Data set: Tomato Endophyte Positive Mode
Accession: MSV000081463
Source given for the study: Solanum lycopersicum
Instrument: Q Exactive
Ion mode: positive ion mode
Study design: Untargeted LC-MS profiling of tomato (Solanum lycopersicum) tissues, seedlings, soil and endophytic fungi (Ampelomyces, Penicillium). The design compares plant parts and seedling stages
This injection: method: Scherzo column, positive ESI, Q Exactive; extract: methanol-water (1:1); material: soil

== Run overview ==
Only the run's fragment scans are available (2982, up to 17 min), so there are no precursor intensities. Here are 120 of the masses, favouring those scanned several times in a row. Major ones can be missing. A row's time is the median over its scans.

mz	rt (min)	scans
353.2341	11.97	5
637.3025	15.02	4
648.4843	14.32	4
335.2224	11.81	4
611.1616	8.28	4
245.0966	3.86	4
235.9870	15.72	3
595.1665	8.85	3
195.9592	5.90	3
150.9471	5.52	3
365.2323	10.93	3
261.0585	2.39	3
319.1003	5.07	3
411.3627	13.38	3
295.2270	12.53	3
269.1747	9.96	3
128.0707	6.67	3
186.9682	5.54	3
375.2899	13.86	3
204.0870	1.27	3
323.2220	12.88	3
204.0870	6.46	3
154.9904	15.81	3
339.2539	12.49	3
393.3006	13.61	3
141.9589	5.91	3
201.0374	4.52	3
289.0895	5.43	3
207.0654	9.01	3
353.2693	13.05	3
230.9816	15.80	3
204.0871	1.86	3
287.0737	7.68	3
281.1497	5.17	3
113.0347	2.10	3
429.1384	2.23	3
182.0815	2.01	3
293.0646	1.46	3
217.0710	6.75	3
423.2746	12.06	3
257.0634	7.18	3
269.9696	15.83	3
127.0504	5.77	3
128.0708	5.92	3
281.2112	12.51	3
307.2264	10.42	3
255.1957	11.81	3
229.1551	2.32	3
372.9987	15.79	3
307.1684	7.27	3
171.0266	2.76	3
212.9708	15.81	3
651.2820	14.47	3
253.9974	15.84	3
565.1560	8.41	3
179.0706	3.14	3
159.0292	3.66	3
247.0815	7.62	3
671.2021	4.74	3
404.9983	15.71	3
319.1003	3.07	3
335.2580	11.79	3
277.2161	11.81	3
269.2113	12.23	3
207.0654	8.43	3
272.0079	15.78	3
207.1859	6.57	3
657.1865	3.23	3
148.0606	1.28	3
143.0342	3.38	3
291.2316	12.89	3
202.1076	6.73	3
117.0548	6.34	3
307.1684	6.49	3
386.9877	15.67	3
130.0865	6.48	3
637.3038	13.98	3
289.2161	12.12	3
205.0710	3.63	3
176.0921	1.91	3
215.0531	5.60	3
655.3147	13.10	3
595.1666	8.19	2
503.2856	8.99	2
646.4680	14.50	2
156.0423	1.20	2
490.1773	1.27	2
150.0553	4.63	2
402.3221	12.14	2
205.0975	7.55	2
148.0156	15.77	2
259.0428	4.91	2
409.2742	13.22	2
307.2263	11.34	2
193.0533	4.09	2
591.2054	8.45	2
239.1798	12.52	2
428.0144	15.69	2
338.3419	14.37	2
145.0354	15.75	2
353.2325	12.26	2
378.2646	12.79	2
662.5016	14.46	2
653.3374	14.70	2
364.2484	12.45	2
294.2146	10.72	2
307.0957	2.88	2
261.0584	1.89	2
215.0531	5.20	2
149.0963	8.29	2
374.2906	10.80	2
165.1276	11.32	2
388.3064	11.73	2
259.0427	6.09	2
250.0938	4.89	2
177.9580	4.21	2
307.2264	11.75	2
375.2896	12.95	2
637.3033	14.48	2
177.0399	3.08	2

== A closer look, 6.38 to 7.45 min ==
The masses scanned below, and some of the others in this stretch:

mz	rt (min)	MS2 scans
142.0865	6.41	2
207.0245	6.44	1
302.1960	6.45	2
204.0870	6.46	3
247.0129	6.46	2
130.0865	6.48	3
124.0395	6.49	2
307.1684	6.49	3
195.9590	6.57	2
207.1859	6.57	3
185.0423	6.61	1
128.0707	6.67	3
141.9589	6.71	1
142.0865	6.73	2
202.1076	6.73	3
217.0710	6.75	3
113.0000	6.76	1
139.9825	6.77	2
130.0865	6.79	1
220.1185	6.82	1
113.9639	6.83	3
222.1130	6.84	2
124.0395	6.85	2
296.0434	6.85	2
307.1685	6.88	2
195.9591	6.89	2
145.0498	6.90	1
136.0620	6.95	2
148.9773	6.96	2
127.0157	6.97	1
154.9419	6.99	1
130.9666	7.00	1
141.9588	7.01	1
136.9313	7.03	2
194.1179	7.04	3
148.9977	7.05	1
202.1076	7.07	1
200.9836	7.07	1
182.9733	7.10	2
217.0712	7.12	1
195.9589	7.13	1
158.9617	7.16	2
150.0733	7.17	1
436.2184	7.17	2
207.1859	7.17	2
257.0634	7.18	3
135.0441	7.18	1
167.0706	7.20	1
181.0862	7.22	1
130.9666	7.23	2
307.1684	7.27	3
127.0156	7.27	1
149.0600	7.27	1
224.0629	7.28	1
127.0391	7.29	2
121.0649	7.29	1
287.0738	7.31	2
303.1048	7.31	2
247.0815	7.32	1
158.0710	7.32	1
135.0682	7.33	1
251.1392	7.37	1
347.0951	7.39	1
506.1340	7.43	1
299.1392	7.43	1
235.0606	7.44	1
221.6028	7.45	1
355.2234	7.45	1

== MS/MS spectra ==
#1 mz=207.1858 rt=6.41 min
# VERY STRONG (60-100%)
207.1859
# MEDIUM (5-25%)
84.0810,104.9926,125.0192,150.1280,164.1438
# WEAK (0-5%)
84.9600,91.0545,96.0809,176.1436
C13H23N2+; most likely C13H22N2 as [M+H]+. No structure assigned. (p = 0.79).
Assigned peaks: 84.0810: C5H10N+ (loss of C8H13N); 91.0545: C7H7+ (loss of C6H16N2); 96.0809: C6H10N+ (loss of C7H13N); 150.1280: C10H16N+ (loss of C3H7N); 164.1438: C11H18N+ (loss of C2H5N); 176.1436: C12H18N+ (loss of CH5N); 207.1859: C13H23N2+ (precursor)

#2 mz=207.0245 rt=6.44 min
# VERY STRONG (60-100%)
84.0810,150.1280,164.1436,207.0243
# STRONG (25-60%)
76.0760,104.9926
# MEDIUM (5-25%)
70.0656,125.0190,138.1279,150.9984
No confident match or formula.

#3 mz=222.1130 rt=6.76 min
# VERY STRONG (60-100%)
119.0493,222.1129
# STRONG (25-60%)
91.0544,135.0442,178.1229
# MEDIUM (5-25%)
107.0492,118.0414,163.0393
The ion is C12H16NO3+. (p = 1.00).
Assigned peaks: 91.0544: C7H7+ (loss of C5H9NO3); 107.0492: C7H7O+ (loss of C5H9NO2); 118.0414: C8H6O+•; 119.0493: C8H7O+ (loss of C4H9NO2); 135.0442: C8H7O2+ (loss of C4H9NO); 163.0393: C9H7O3+ (loss of C3H9N); 178.1229: C11H16NO+ (loss of CO2); 222.1129: C12H16NO3+ (precursor)

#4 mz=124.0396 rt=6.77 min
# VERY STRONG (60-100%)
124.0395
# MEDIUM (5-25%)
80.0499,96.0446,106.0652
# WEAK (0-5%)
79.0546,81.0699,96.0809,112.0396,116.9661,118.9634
C6H6NO2+; most likely C6H5NO2 as [M+H]+. No structure assigned. (p = 0.99).
Assigned peaks: 80.0499: C5H6N+ (loss of CO2); 96.0446: C5H6NO+ (loss of CO); 124.0395: C6H6NO2+ (precursor)
Possible structures for C6H5NO2 [M+H]+ (probability): nicotinic acid, O=C(O)c1cccnc1: 0.48; Isonicotinic acid, O=C(O)c1ccncc1: 0.04; not listed: 0.48

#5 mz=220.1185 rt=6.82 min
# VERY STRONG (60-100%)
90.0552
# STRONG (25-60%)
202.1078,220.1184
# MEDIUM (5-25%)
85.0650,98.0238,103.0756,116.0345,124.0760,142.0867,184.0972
[M+H]+ of pantothenic acid (C9H17NO5); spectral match. CC(C)(CO)C(O)C(=O)NCCC(=O)O.
Assigned peaks: 85.0650: C5H9O+ (loss of C4H9NO4); 90.0552: C3H8NO2+ (loss of C6H10O3); 98.0238: C4H4NO2+; 103.0756: C5H11O2+ from *C(O)C(C)(C)CO; 116.0345: C4H6NO3+ from *C(=O)NCCC(=O)O; 124.0760: C7H10NO+; 142.0867: C7H12NO2+ (loss of C2H6O3); 184.0972: C9H14NO3+ (loss of 2 H2O); 202.1078: C9H16NO4+ (loss of H2O); 220.1184: C9H18NO5+ (precursor)

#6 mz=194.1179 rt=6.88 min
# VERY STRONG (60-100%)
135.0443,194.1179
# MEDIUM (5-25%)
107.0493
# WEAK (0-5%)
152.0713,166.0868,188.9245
The ion is C11H16NO2+. (p = 0.99).
Assigned peaks: 107.0493: C7H7O+ (loss of C4H9NO); 135.0443: C8H7O2+ (loss of C3H9N); 194.1179: C11H16NO2+ (precursor)

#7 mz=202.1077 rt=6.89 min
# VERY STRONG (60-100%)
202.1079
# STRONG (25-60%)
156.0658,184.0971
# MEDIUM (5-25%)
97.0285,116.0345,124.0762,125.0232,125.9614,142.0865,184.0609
The ion is C9H16NO4+. (p = 1.00).
Assigned peaks: 97.0285: C5H5O2+ (loss of C4H11NO2); 116.0345: C4H6NO3+ (loss of C5H10O); 124.0762: C7H10NO+ (loss of C2H6O3); 125.0232: C6H5O3+; 142.0865: C7H12NO2+ (loss of C2H4O2); 156.0658: C7H10NO3+ (loss of C2H6O); 184.0971: C9H14NO3+ (loss of H2O); 202.1079: C9H16NO4+ (precursor)

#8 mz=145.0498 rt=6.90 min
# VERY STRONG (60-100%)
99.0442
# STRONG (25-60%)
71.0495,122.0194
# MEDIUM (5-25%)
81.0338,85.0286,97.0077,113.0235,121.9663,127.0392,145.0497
The ion is C6H9O4+. (p = 1.00).
Assigned peaks: 71.0495: C4H7O+ (loss of C2H2O3); 81.0338: C5H5O+ (loss of CH2O2 + H2O); 85.0286: C4H5O2+ (loss of C2H4O2); 99.0442: C5H7O2+ (loss of CH2O2); 113.0235: C5H5O3+ (loss of CH4O); 127.0392: C6H7O3+ (loss of H2O); 145.0497: C6H9O4+ (precursor)

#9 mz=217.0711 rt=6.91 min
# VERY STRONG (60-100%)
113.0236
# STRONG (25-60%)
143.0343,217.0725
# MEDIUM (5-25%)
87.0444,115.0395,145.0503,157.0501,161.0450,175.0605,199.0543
The ion is C9H13O6+. (p = 0.95).
Assigned peaks: 87.0444: C4H7O2+ (loss of C5H6O4); 113.0236: C5H5O3+ (loss of C4H8O3); 115.0395: C5H7O3+ (loss of C4H6O3); 143.0343: C6H7O4+ (loss of C3H6O2); 145.0503: C6H9O4+ (loss of C3H4O2); 157.0501: C7H9O4+ (loss of C2H4O2); 161.0450: C6H9O5+ (loss of C3H4O); 175.0605: C7H11O5+ (loss of C2H2O); 217.0725: C9H13O6+ (precursor)

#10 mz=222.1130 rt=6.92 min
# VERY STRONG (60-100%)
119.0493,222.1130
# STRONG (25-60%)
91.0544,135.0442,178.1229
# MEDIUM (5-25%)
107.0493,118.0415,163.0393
The ion is C12H16NO3+. (p = 1.00).
Assigned peaks: 91.0544: C7H7+ (loss of C5H9NO3); 107.0493: C7H7O+ (loss of C5H9NO2); 118.0415: C8H6O+•; 119.0493: C8H7O+ (loss of C4H9NO2); 135.0442: C8H7O2+ (loss of C4H9NO); 163.0393: C9H7O3+ (loss of C3H9N); 178.1229: C11H16NO+ (loss of CO2); 222.1130: C12H16NO3+ (precursor)

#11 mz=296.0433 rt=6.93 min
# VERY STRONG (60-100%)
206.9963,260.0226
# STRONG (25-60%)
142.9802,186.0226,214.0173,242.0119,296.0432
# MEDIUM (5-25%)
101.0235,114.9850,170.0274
C9H14NO8S+; most likely C9H13NO8S as [M+H]+. No structure assigned. (p = 0.83).
Assigned peaks: 101.0235: C4H5O3+ (loss of C5H9NO5S); 114.9850: C4H3O2S+ (loss of C5H11NO6); 142.9802: C5H3O3S+ (loss of C4H11NO5); 170.0274: C7H8NO2S+ (loss of C2H6O6); 186.0226: C7H8NO3S+ (loss of C2H6O5); 206.9963: C6H7O6S+ (loss of C3H7NO2); 214.0173: C8H8NO4S+; 242.0119: C9H8NO5S+ (loss of 3 H2O); 260.0226: C9H10NO6S+ (loss of 2 H2O); 296.0432: C9H14NO8S+ (precursor)
Possible structures for C9H13NO8S [M+H]+ (probability): NC(CSC(C(=O)O)C(CC(=O)O)C(=O)O)C(=O)O (in silico): 0.21; not listed: 0.79

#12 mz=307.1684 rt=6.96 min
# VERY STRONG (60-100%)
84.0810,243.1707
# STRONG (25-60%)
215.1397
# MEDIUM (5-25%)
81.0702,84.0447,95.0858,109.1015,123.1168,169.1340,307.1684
Small ions: 169.1340 C9H17N2O+, 123.1168 C9H15+, 109.1015 C8H13+, 95.0858 C7H11+, 84.0810 C5H10N+, 84.0447 C4H6NO+, 81.0702 C6H9+. Commonly read as 84.0810 (lysine or pipecolate immonium), 84.0447 (glutamate or glutamine fragment), though other structures fit. Formula candidates: C13H27N2O4S+, score 0.41.

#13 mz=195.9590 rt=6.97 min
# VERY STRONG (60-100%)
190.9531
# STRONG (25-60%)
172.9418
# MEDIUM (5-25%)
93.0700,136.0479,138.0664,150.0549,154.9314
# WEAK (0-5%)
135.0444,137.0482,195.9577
Not annotated.

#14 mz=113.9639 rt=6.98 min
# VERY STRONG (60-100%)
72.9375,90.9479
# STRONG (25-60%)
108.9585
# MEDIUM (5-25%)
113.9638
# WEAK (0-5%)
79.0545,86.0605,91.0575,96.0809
Reads as iron adduct ion (FeC2H4NO+). (p = 0.97)

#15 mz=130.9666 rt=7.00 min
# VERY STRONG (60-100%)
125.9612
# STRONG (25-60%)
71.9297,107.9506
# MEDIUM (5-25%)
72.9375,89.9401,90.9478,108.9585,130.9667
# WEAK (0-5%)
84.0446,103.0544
Likely inorganic or metal-containing ion. (p = 0.80)

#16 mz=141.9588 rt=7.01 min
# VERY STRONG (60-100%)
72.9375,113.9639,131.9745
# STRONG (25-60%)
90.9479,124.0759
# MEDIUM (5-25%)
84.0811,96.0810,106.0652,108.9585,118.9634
Likely inorganic or metal-containing ion. (p = 0.80)

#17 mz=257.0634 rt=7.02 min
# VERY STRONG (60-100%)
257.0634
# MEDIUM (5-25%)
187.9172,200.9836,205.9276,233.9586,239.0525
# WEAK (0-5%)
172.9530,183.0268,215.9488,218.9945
C9H14NaO7+; most likely C9H14O7 as [M+Na]+. No structure assigned.

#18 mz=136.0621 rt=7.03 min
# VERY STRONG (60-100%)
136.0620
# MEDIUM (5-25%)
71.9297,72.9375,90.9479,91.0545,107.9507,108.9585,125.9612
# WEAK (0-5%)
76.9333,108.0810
Tentative composition C5H6N5+.

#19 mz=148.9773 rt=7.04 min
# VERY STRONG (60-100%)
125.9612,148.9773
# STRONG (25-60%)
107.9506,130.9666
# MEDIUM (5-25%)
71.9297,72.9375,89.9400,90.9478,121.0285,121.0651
Reads as iron adduct ion (FeC2H7NO3+). (p = 0.97)

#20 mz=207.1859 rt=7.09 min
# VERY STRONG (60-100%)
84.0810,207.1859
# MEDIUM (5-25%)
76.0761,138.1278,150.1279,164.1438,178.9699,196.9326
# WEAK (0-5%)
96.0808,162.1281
C13H23N2+; most likely C13H22N2 as [M+H]+. No structure assigned. (p = 0.84).
Assigned peaks: 84.0810: C5H10N+ (loss of C8H13N); 96.0808: C6H10N+ (loss of C7H13N); 138.1278: C9H16N+ (loss of C4H7N); 150.1279: C10H16N+ (loss of C3H7N); 162.1281: C11H16N+ (loss of C2H7N); 164.1438: C11H18N+ (loss of C2H5N); 207.1859: C13H23N2+ (precursor)

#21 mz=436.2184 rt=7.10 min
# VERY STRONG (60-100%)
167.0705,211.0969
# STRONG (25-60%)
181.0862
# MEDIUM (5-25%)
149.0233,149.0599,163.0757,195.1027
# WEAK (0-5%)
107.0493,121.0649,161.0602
Formula candidates: C19H34NO10+, score 0.90. The first would be C19H30O10 as [M+NH4]+. If C19H34NO10+: assigned ions: 211.0969 C11H15O4+, 195.1027 C11H15O3+, 181.0862 C10H13O3+, 167.0705 C9H11O3+, 163.0757 C10H11O2+, 149.0599 C9H9O2+, 149.0233 C8H5O3+, 121.0649 C8H9O+.

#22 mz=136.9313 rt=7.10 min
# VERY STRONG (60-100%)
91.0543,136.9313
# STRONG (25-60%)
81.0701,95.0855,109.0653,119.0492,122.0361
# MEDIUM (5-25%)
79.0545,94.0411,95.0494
Unassigned.

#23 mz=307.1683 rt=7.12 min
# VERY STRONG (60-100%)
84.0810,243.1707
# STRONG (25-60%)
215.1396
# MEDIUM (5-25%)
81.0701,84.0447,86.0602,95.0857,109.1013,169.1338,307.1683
Small ions: 169.1338 C9H17N2O+, 109.1013 C8H13+, 95.0857 C7H11+, 86.0602 C4H8NO+, 84.0810 C5H10N+, 84.0447 C4H6NO+, 81.0701 C6H9+. Commonly read as 84.0810 (lysine or pipecolate immonium), 84.0447 (glutamate or glutamine fragment), though other structures fit. Formula candidates: C13H27N2O4S+, score 0.32.

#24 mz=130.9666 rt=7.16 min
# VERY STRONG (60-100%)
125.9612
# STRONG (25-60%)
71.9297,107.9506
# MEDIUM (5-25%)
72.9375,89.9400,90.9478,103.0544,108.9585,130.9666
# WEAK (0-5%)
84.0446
Likely inorganic or metal-containing ion. (p = 0.80)

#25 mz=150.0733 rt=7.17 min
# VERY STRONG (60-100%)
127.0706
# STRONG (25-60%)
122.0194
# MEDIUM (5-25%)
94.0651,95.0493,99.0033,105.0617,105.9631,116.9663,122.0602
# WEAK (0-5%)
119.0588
Unknown.

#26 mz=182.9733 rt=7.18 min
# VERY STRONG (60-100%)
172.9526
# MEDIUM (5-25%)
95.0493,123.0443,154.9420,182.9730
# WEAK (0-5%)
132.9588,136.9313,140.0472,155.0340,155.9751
Likely inorganic or metal-containing ion. (p = 0.80)

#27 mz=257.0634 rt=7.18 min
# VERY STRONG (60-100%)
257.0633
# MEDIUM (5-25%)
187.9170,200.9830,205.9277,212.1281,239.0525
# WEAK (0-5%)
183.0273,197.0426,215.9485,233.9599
Precursor loses H2O to 239.0525, C2H4O2 to 197.0426.

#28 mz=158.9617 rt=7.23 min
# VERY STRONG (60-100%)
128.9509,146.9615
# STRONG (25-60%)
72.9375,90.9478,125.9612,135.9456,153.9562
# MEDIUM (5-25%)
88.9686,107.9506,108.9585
Likely salt cluster ion. (p = 0.80)

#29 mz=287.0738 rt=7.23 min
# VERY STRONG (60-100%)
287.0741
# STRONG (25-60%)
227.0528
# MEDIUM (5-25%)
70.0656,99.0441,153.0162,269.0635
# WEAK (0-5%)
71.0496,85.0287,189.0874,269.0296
Precursor loses H2O to 269.0635, C2H4O2 to 227.0528. Small ions: 85.0287 C4H5O2+, 71.0496 C4H7O+, 70.0656 C4H8N+. Commonly read as 70.0656 (proline immonium), though other structures fit.

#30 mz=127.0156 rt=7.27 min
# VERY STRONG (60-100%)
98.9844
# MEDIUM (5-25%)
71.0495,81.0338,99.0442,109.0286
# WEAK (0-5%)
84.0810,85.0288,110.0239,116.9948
[M+H]+ of C2H7O4P, probably Ethyl dihydrogen phosphate, CCOP(=O)(O)O. (p = 0.79).
Assigned peaks: 98.9844: H4O4P+ (loss of C2H4)
Possible structures for C2H7O4P [M+H]+ (probability): Ethyl dihydrogen phosphate, CCOP(=O)(O)O: 0.79; not listed: 0.21

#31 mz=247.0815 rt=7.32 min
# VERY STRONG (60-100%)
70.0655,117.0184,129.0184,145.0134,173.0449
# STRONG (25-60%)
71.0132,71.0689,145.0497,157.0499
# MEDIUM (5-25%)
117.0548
Small ions: 117.0548 C5H9O3+, 71.0132 C3H3O2+, 70.0655 C4H8N+. Commonly read as 70.0655 (proline immonium), though other structures fit.

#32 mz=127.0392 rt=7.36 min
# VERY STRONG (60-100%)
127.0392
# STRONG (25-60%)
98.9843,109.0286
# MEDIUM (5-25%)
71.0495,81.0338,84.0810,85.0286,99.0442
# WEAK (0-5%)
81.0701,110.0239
Precursor loses H2O to 109.0286, CO to 99.0442, C2H2O to 85.0286, CH2O2 to 81.0338. Small ions: 109.0286 C6H5O2+, 99.0442 C5H7O2+, 85.0286 C4H5O2+, 81.0338 C5H5O+, 71.0495 C4H7O+.

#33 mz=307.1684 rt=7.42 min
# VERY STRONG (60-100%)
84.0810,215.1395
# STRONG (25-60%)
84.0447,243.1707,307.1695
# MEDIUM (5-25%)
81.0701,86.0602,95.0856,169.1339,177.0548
Small ions: 169.1339 C9H17N2O+, 95.0856 C7H11+, 86.0602 C4H8NO+, 84.0810 C5H10N+, 84.0447 C4H6NO+, 81.0701 C6H9+. Commonly read as 84.0810 (lysine or pipecolate immonium), 84.0447 (glutamate or glutamine fragment), though other structures fit. Formula candidates: C13H27N2O4S+, score 0.36.

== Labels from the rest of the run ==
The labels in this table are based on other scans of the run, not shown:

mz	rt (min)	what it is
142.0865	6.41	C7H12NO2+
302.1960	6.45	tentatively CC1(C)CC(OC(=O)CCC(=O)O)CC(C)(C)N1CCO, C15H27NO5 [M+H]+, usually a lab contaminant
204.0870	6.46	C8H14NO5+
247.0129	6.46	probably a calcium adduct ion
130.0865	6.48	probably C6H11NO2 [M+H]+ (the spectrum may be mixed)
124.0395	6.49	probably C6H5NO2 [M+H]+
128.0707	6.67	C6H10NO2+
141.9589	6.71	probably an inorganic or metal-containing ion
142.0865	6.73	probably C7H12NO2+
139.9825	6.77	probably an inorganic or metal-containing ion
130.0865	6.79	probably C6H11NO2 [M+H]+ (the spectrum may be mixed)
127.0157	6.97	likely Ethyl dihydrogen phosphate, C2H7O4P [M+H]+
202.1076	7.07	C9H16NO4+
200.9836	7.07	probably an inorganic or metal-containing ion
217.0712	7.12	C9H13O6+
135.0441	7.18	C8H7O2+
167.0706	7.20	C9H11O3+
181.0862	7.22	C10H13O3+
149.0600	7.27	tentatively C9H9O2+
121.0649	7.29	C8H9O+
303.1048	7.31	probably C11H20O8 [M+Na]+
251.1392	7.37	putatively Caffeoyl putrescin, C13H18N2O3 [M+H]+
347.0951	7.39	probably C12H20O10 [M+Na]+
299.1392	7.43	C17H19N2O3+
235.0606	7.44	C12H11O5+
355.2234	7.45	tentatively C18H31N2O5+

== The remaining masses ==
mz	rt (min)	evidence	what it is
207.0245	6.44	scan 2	unlabelled
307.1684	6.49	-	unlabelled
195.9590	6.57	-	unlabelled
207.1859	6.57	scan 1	probably C13H22N2 [M+H]+
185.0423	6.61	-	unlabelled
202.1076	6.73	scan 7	C9H16NO4+
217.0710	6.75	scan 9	C9H13O6+
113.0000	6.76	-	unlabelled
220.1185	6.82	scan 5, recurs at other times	putatively pantothenic acid, C9H17NO5 [M+H]+ (perhaps background, or a peak's tail)
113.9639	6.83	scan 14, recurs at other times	probably an iron adduct ion (perhaps background, or a peak's tail)
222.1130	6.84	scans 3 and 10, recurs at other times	C12H16NO3+ (perhaps background, or a peak's tail)
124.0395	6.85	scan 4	probably C6H5NO2 [M+H]+
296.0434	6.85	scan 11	probably C9H13NO8S [M+H]+
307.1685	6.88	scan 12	unlabelled
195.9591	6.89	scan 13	unlabelled
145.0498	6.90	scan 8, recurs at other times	C6H9O4+ (perhaps background, or a peak's tail)
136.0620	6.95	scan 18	tentatively C5H6N5+
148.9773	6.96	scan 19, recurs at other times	probably an iron adduct ion (perhaps background, or a peak's tail)
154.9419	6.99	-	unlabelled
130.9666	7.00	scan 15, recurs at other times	probably an inorganic or metal-containing ion (perhaps background, or a peak's tail)
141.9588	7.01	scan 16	probably an inorganic or metal-containing ion
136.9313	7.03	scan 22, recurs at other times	unlabelled (perhaps background, or a peak's tail)
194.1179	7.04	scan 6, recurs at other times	C11H16NO2+ (perhaps background, or a peak's tail)
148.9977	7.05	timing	probably [M+Na]+ of the molecule that gives 127.0157 (likely Ethyl dihydrogen phosphate)
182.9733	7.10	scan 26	probably an inorganic or metal-containing ion
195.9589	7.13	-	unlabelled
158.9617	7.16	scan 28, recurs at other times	probably a salt cluster ion (perhaps background, or a peak's tail)
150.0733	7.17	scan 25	unlabelled
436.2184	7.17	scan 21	unlabelled
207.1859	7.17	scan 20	probably C13H22N2 [M+H]+
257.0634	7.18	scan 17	probably C9H14O7 [M+Na]+
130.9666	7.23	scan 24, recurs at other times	probably an inorganic or metal-containing ion (perhaps background, or a peak's tail)
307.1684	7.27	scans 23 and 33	unlabelled
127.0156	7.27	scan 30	likely Ethyl dihydrogen phosphate, C2H7O4P [M+H]+
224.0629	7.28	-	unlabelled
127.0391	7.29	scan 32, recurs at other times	unlabelled (perhaps background, or a peak's tail)
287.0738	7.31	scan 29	unlabelled
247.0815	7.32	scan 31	unlabelled
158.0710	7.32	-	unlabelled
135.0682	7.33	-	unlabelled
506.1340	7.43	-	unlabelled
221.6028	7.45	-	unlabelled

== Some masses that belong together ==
- At 6.97 min, 2 masses probably come from one molecule, likely Ethyl dihydrogen phosphate (C2H7O4P): 127.0157 [M+H]+ and 148.9977 [M+Na]+.